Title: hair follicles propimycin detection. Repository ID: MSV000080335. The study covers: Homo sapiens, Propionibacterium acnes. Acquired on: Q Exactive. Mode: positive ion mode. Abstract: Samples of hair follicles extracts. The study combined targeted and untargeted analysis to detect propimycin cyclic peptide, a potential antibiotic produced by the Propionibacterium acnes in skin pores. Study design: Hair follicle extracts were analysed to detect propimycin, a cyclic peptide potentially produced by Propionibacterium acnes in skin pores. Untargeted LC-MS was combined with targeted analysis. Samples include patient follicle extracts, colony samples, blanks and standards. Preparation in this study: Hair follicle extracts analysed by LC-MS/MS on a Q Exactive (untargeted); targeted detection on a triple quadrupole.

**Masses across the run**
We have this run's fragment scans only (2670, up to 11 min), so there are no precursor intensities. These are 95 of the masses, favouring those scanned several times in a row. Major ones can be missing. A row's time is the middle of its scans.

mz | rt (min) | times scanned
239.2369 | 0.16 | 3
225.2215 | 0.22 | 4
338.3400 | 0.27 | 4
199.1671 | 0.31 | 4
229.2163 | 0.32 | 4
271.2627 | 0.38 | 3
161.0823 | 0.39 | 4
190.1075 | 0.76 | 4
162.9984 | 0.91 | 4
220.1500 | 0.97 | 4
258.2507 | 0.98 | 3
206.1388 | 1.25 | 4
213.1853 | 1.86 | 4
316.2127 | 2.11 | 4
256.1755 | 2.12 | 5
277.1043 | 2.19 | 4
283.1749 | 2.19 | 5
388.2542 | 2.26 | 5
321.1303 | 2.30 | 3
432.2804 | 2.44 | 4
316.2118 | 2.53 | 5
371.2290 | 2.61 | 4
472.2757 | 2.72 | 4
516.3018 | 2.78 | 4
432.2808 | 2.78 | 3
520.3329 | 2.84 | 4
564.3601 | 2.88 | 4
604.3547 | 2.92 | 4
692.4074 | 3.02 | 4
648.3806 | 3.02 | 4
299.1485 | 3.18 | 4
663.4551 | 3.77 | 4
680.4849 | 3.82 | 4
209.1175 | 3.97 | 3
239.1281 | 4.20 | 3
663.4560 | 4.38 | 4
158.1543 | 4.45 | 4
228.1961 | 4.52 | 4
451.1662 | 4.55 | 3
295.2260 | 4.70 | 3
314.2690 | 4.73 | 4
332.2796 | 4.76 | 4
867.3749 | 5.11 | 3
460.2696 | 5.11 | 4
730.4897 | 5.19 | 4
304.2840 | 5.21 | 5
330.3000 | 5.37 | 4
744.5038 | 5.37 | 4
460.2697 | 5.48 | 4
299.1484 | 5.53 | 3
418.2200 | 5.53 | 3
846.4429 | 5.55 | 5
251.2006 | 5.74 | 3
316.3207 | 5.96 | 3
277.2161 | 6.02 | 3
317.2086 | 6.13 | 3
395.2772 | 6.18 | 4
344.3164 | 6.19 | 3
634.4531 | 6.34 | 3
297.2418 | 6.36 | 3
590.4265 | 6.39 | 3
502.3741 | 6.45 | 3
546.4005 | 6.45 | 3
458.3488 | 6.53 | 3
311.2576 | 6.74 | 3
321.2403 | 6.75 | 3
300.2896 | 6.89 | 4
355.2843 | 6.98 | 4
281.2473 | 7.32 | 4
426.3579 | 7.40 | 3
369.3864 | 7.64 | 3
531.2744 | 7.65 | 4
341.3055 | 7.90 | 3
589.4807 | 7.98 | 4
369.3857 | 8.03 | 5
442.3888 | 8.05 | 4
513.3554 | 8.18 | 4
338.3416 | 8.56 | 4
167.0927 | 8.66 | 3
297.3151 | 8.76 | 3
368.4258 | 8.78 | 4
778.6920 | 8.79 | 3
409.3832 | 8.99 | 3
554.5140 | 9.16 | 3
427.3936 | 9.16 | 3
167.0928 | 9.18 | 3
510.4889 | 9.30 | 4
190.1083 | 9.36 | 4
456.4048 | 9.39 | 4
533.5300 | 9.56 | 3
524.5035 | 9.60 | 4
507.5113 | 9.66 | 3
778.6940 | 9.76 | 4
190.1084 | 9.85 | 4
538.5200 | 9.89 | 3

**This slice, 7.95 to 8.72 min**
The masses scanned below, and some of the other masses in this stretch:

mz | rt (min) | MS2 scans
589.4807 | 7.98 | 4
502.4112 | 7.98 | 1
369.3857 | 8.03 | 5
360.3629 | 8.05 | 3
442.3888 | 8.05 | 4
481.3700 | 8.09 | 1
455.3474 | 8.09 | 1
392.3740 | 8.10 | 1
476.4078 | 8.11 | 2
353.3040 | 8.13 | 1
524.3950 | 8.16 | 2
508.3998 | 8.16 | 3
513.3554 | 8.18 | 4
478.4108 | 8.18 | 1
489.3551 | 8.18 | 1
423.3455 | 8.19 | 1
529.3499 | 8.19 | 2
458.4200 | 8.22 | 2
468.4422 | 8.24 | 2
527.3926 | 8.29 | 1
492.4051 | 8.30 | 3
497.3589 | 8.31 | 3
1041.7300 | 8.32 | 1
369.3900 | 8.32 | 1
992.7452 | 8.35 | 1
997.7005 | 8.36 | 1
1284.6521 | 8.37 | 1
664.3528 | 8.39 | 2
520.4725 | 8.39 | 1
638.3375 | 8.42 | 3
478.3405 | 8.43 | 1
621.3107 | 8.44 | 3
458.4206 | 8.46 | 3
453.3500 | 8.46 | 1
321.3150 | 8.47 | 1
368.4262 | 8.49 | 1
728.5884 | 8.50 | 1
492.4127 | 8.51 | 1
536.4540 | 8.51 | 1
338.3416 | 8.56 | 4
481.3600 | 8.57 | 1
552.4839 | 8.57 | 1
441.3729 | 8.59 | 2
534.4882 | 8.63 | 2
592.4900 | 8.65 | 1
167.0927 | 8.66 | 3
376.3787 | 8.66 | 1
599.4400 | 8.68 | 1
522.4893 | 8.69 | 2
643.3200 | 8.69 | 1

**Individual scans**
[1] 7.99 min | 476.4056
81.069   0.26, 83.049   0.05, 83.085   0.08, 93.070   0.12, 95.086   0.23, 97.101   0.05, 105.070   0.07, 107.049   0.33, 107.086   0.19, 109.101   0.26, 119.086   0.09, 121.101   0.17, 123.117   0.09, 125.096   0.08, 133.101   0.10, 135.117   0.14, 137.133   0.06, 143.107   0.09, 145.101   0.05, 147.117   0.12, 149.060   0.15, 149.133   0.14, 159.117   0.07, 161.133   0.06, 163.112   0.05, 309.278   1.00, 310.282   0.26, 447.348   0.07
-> By mass alone: 149.133 C11H17+, 109.101 C8H13+, 107.086 C8H11+, 95.086 C7H11+, 81.069 C6H9+.

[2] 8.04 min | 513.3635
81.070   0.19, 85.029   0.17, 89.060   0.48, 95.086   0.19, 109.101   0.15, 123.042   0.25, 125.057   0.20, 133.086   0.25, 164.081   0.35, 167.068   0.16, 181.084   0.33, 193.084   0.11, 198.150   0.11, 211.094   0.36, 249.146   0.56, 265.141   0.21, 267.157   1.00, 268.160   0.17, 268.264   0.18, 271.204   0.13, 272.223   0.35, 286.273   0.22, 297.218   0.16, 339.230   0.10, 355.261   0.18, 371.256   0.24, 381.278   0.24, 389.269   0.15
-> By mass alone: 109.101 C8H13+, 95.086 C7H11+, 89.060 C4H9O2+, 85.029 C4H5O2+, 81.070 C6H9+.

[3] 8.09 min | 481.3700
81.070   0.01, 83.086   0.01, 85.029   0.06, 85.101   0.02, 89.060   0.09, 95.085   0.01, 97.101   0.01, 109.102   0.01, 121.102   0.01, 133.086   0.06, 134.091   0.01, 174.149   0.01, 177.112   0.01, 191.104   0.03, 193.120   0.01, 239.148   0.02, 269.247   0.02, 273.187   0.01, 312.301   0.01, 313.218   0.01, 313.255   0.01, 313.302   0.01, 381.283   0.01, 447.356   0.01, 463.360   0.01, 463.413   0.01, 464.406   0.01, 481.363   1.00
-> By mass alone: 97.101 C7H13+, 95.085 C7H11+, 89.060 C4H9O2+, 85.101 C6H13+, 85.029 C4H5O2+.

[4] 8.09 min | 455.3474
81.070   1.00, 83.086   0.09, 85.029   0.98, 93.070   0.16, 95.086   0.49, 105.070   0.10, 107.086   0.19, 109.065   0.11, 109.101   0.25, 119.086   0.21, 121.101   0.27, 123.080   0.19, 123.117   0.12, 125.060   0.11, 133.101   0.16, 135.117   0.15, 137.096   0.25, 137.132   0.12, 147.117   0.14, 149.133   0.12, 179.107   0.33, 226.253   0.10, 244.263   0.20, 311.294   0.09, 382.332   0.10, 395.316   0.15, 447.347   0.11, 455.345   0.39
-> By mass alone: 119.086 C9H11+, 109.101 C8H13+, 95.086 C7H11+, 85.029 C4H5O2+, 81.070 C6H9+. Ranked ion formulas (unconfirmed): C25H47N2O5+, score 0.52.

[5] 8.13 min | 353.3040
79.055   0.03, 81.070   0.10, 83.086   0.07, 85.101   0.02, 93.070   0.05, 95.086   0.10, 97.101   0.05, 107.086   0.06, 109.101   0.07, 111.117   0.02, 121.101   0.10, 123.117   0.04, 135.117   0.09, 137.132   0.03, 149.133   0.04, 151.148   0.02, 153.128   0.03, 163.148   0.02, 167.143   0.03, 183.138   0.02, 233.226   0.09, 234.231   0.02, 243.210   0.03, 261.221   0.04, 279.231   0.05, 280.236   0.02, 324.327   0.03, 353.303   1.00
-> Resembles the [M+H-H2O]+ spectrum of 8-hydroxy-8-(3-octyloxiran-2-yl)octanoic acid (CCCCCCCCC1OC1C(O)CCCCCCC(=O)O, m/z 297.2424); the precursor differs by +C4H8. That gives C22H41O3+. The link is tentative.

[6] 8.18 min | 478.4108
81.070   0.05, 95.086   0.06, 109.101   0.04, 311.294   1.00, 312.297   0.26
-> Ion C26H56NO6+, likely [M+NH4]+ of C26H52O6; structure open. Some main peaks are unassigned, so the spectrum may be mixed.

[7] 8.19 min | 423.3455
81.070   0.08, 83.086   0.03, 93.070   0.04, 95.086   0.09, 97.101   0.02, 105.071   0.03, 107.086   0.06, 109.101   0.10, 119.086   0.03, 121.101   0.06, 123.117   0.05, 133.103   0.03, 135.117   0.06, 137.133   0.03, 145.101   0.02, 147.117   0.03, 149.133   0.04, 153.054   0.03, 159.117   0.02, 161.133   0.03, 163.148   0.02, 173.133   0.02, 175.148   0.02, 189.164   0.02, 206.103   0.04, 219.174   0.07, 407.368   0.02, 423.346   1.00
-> Composition C26H47O4+; not identified further.

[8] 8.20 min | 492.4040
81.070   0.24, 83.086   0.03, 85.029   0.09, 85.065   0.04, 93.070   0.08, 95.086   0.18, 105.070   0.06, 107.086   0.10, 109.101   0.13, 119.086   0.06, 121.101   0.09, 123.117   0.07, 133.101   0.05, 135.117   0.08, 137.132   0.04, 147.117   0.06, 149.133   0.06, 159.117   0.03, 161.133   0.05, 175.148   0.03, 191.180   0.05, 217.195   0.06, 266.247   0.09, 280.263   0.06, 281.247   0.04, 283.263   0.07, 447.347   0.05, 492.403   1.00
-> Composition C30H54NO4+; not identified further. Likely class: Prenol lipids.

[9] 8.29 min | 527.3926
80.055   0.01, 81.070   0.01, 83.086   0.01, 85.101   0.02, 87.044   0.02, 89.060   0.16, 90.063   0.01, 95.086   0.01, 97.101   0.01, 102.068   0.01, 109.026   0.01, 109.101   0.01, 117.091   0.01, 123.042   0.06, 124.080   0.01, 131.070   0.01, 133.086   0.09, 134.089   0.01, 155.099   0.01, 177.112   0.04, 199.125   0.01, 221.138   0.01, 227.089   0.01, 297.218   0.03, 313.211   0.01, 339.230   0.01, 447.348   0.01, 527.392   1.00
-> By mass alone: 97.101 C7H13+, 89.060 C4H9O2+, 87.044 C4H7O2+, 85.101 C6H13+, 81.070 C6H9+.

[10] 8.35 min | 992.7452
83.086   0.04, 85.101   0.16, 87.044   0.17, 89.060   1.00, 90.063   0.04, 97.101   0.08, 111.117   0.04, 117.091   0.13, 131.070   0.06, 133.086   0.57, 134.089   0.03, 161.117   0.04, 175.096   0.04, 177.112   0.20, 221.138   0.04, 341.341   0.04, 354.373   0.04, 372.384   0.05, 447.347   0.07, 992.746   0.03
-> Tentatively CCCCCCCCCCCCCCCCCCOCCOCCOCCOCCOCCOCCOCCOCCOCCOCCOCCOCCOCCOCCOCCOCCO or a related isomer (C50H102O17, [M+NH4]+).

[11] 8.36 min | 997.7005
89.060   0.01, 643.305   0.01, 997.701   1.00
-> Elutes with scan 10, and the two masses fit one molecule, C50H102O17, as [M+NH4]+ there and [M+Na]+ here. That would make the ion C50H102NaO17+.

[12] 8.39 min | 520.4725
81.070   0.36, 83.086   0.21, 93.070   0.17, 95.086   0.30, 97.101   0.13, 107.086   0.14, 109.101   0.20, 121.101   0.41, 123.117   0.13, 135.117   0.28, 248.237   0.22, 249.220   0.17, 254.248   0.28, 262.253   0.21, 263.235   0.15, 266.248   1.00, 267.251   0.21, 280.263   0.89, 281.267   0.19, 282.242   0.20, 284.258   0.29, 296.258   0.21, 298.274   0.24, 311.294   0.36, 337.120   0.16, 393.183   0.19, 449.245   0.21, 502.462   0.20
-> Tentative composition C33H62NO3+.

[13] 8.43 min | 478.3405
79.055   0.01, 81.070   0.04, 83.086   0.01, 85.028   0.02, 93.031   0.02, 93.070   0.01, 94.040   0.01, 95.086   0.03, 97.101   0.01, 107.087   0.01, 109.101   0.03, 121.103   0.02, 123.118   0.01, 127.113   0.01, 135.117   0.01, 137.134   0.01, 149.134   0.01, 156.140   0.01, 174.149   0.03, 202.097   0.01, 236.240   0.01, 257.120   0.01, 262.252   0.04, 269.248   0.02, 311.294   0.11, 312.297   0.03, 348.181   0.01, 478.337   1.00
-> By mass alone: 109.101 C8H13+, 97.101 C7H13+, 95.086 C7H11+, 85.028 C4H5O2+, 81.070 C6H9+.

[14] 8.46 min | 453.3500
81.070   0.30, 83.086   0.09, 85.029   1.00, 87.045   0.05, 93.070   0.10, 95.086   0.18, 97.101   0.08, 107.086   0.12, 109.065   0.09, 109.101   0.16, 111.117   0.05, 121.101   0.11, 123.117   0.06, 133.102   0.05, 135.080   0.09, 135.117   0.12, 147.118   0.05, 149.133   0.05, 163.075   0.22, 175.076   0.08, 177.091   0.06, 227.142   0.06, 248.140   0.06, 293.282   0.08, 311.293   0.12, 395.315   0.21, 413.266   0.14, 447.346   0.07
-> By mass alone: 109.101 C8H13+, 107.086 C8H11+, 95.086 C7H11+, 85.029 C4H5O2+, 81.070 C6H9+.

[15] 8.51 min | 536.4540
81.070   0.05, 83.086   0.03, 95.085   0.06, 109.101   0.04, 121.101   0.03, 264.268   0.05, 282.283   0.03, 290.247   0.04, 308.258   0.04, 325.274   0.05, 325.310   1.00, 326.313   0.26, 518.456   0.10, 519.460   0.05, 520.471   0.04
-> By mass alone: 95.085 C7H11+, 81.070 C6H9+.

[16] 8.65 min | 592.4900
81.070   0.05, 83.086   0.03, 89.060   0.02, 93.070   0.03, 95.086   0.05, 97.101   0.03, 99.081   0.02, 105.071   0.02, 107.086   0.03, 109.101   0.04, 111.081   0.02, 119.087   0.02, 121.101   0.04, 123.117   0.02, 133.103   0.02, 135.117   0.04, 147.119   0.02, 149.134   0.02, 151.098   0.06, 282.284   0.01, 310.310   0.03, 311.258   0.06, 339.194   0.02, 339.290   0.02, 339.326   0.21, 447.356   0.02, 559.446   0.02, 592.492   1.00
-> By mass alone: 109.101 C8H13+, 97.101 C7H13+, 95.086 C7H11+, 83.086 C6H11+, 81.070 C6H9+. Ranked ion formulas (unconfirmed): C36H66NO5+, score 0.12.

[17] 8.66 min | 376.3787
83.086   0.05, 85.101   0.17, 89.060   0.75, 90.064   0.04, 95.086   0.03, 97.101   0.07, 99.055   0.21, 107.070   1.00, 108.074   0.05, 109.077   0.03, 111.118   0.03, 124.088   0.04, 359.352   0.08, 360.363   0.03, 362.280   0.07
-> Tentatively 2-(2-octadecoxyethoxy)ethanol, CCCCCCCCCCCCCCCCCCOCCOCCO or a related isomer (C22H46O3, [M+NH4]+).
Possible structures for C22H46O3 [M+NH4]+ (probability):
  0.42 2-(2-octadecoxyethoxy)ethanol, CCCCCCCCCCCCCCCCCCOCCOCCO
  0.16 2-[2-(16-methylheptadecoxy)ethoxy]ethanol, CC(C)CCCCCCCCCCCCCCCOCCOCCO
  0.42 not listed

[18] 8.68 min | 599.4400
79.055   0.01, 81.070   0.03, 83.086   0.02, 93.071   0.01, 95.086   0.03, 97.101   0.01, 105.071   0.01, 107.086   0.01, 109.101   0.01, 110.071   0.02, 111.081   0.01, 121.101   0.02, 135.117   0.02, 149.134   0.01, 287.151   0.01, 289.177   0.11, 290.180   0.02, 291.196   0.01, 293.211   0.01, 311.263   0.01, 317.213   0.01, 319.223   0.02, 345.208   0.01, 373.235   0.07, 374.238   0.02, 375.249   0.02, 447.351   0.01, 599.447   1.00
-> By mass alone: 109.101 C8H13+, 97.101 C7H13+, 95.086 C7H11+, 83.086 C6H11+, 81.070 C6H9+.

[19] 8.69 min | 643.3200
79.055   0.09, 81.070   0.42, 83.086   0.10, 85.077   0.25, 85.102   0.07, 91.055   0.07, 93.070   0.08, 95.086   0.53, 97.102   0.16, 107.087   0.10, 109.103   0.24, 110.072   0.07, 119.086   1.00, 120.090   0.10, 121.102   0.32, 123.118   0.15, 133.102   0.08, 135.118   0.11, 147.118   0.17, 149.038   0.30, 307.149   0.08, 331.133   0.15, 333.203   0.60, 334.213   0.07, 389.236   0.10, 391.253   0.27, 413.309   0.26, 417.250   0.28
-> By mass alone: 119.086 C9H11+, 97.102 C7H13+, 95.086 C7H11+, 85.077 C4H9N2+, 81.070 C6H9+.

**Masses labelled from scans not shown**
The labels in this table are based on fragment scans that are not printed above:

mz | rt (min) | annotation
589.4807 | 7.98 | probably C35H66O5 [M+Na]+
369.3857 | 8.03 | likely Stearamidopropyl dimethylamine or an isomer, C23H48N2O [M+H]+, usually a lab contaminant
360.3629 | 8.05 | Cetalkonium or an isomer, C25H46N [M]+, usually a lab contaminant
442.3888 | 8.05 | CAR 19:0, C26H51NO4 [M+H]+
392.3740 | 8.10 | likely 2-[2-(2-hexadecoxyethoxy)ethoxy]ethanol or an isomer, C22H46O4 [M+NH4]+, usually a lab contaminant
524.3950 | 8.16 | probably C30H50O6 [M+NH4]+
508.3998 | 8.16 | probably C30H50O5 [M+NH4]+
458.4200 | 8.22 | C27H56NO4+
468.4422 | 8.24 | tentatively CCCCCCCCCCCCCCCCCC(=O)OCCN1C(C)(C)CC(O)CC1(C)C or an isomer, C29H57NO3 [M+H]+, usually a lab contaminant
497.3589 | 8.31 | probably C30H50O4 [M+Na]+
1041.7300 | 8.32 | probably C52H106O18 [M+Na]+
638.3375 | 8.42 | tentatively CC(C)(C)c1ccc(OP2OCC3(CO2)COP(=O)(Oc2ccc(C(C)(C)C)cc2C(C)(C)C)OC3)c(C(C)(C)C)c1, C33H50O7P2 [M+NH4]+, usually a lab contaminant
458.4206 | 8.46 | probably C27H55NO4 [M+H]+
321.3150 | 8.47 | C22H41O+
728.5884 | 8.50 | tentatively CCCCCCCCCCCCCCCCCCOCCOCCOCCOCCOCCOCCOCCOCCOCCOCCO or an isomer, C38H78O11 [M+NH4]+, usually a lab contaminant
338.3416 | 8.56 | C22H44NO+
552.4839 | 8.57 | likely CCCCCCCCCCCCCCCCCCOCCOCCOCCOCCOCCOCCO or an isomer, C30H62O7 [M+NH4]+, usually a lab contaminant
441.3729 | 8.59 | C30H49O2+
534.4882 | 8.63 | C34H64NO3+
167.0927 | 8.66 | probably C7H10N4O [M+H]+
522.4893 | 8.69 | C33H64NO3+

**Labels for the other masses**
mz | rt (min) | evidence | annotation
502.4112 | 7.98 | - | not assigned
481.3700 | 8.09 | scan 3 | not assigned
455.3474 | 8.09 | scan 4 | not assigned
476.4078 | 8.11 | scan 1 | not assigned
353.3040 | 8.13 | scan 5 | C22H41O3+
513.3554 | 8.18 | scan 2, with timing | probably [M+Na]+ of the molecule that gives 508.3998 (C30H50O5)
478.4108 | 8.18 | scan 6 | probably C26H52O6 [M+NH4]+ (the spectrum may be mixed)
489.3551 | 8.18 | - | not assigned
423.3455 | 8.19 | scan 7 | C26H47O4+
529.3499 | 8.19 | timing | probably [M+Na]+ of the molecule that gives 524.3950 (C30H50O6)
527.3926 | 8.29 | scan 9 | not assigned
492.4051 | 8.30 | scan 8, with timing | probably [M+NH4]+ of the molecule that gives 497.3589 (C30H50O4)
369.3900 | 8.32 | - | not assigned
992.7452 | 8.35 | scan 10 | tentatively CCCCCCCCCCCCCCCCCCOCCOCCOCCOCCOCCOCCOCCOCCOCCOCCOCCOCCOCCOCCOCCOCCO or an isomer, C50H102O17 [M+NH4]+, usually a lab contaminant
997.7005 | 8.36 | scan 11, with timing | probably [M+Na]+ of the molecule that gives 992.7452 (C50H102O17), usually a lab contaminant
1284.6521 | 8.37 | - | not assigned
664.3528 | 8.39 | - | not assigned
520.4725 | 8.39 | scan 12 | tentatively C33H62NO3+
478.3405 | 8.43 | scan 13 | not assigned
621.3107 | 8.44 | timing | probably [M+H]+ of the molecule that gives 638.3375 (C33H50O7P2), usually a lab contaminant
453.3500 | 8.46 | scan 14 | not assigned
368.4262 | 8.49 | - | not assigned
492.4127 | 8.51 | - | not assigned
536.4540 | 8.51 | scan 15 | not assigned
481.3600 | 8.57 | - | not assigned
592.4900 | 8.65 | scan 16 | not assigned
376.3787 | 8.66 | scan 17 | tentatively 2-(2-octadecoxyethoxy)ethanol or an isomer, C22H46O3 [M+NH4]+, usually a lab contaminant
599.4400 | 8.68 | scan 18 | not assigned
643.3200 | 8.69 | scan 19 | not assigned

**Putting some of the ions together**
- At 8.16 min, 2 masses probably come from one molecule, C30H50O6: 524.3950 [M+NH4]+ and 529.3499 [M+Na]+.
- At 8.16 min, 2 masses probably come from one molecule, C30H50O5: 508.3998 [M+NH4]+ and 513.3554 [M+Na]+.
- At 8.31 min, 2 masses probably come from one molecule, C30H50O4: 497.3589 [M+Na]+ and 492.4051 [M+NH4]+.
- At 8.35 min, 2 masses probably come from one molecule, tentatively CCCCCCCCCCCCCCCCCCOCCOCCOCCOCCOCCOCCOCCOCCOCCOCCOCCOCCOCCOCCOCCOCCO or an isomer (C50H102O17), usually a lab contaminant: 992.7452 [M+NH4]+ and 997.7005 [M+Na]+.
- At 8.42 min, 2 masses probably come from one molecule, tentatively CC(C)(C)c1ccc(OP2OCC3(CO2)COP(=O)(Oc2ccc(C(C)(C)C)cc2C(C)(C)C)OC3)c(C(C)(C)C)c1 (C33H50O7P2), usually a lab contaminant: 638.3375 [M+NH4]+ and 621.3107 [M+H]+.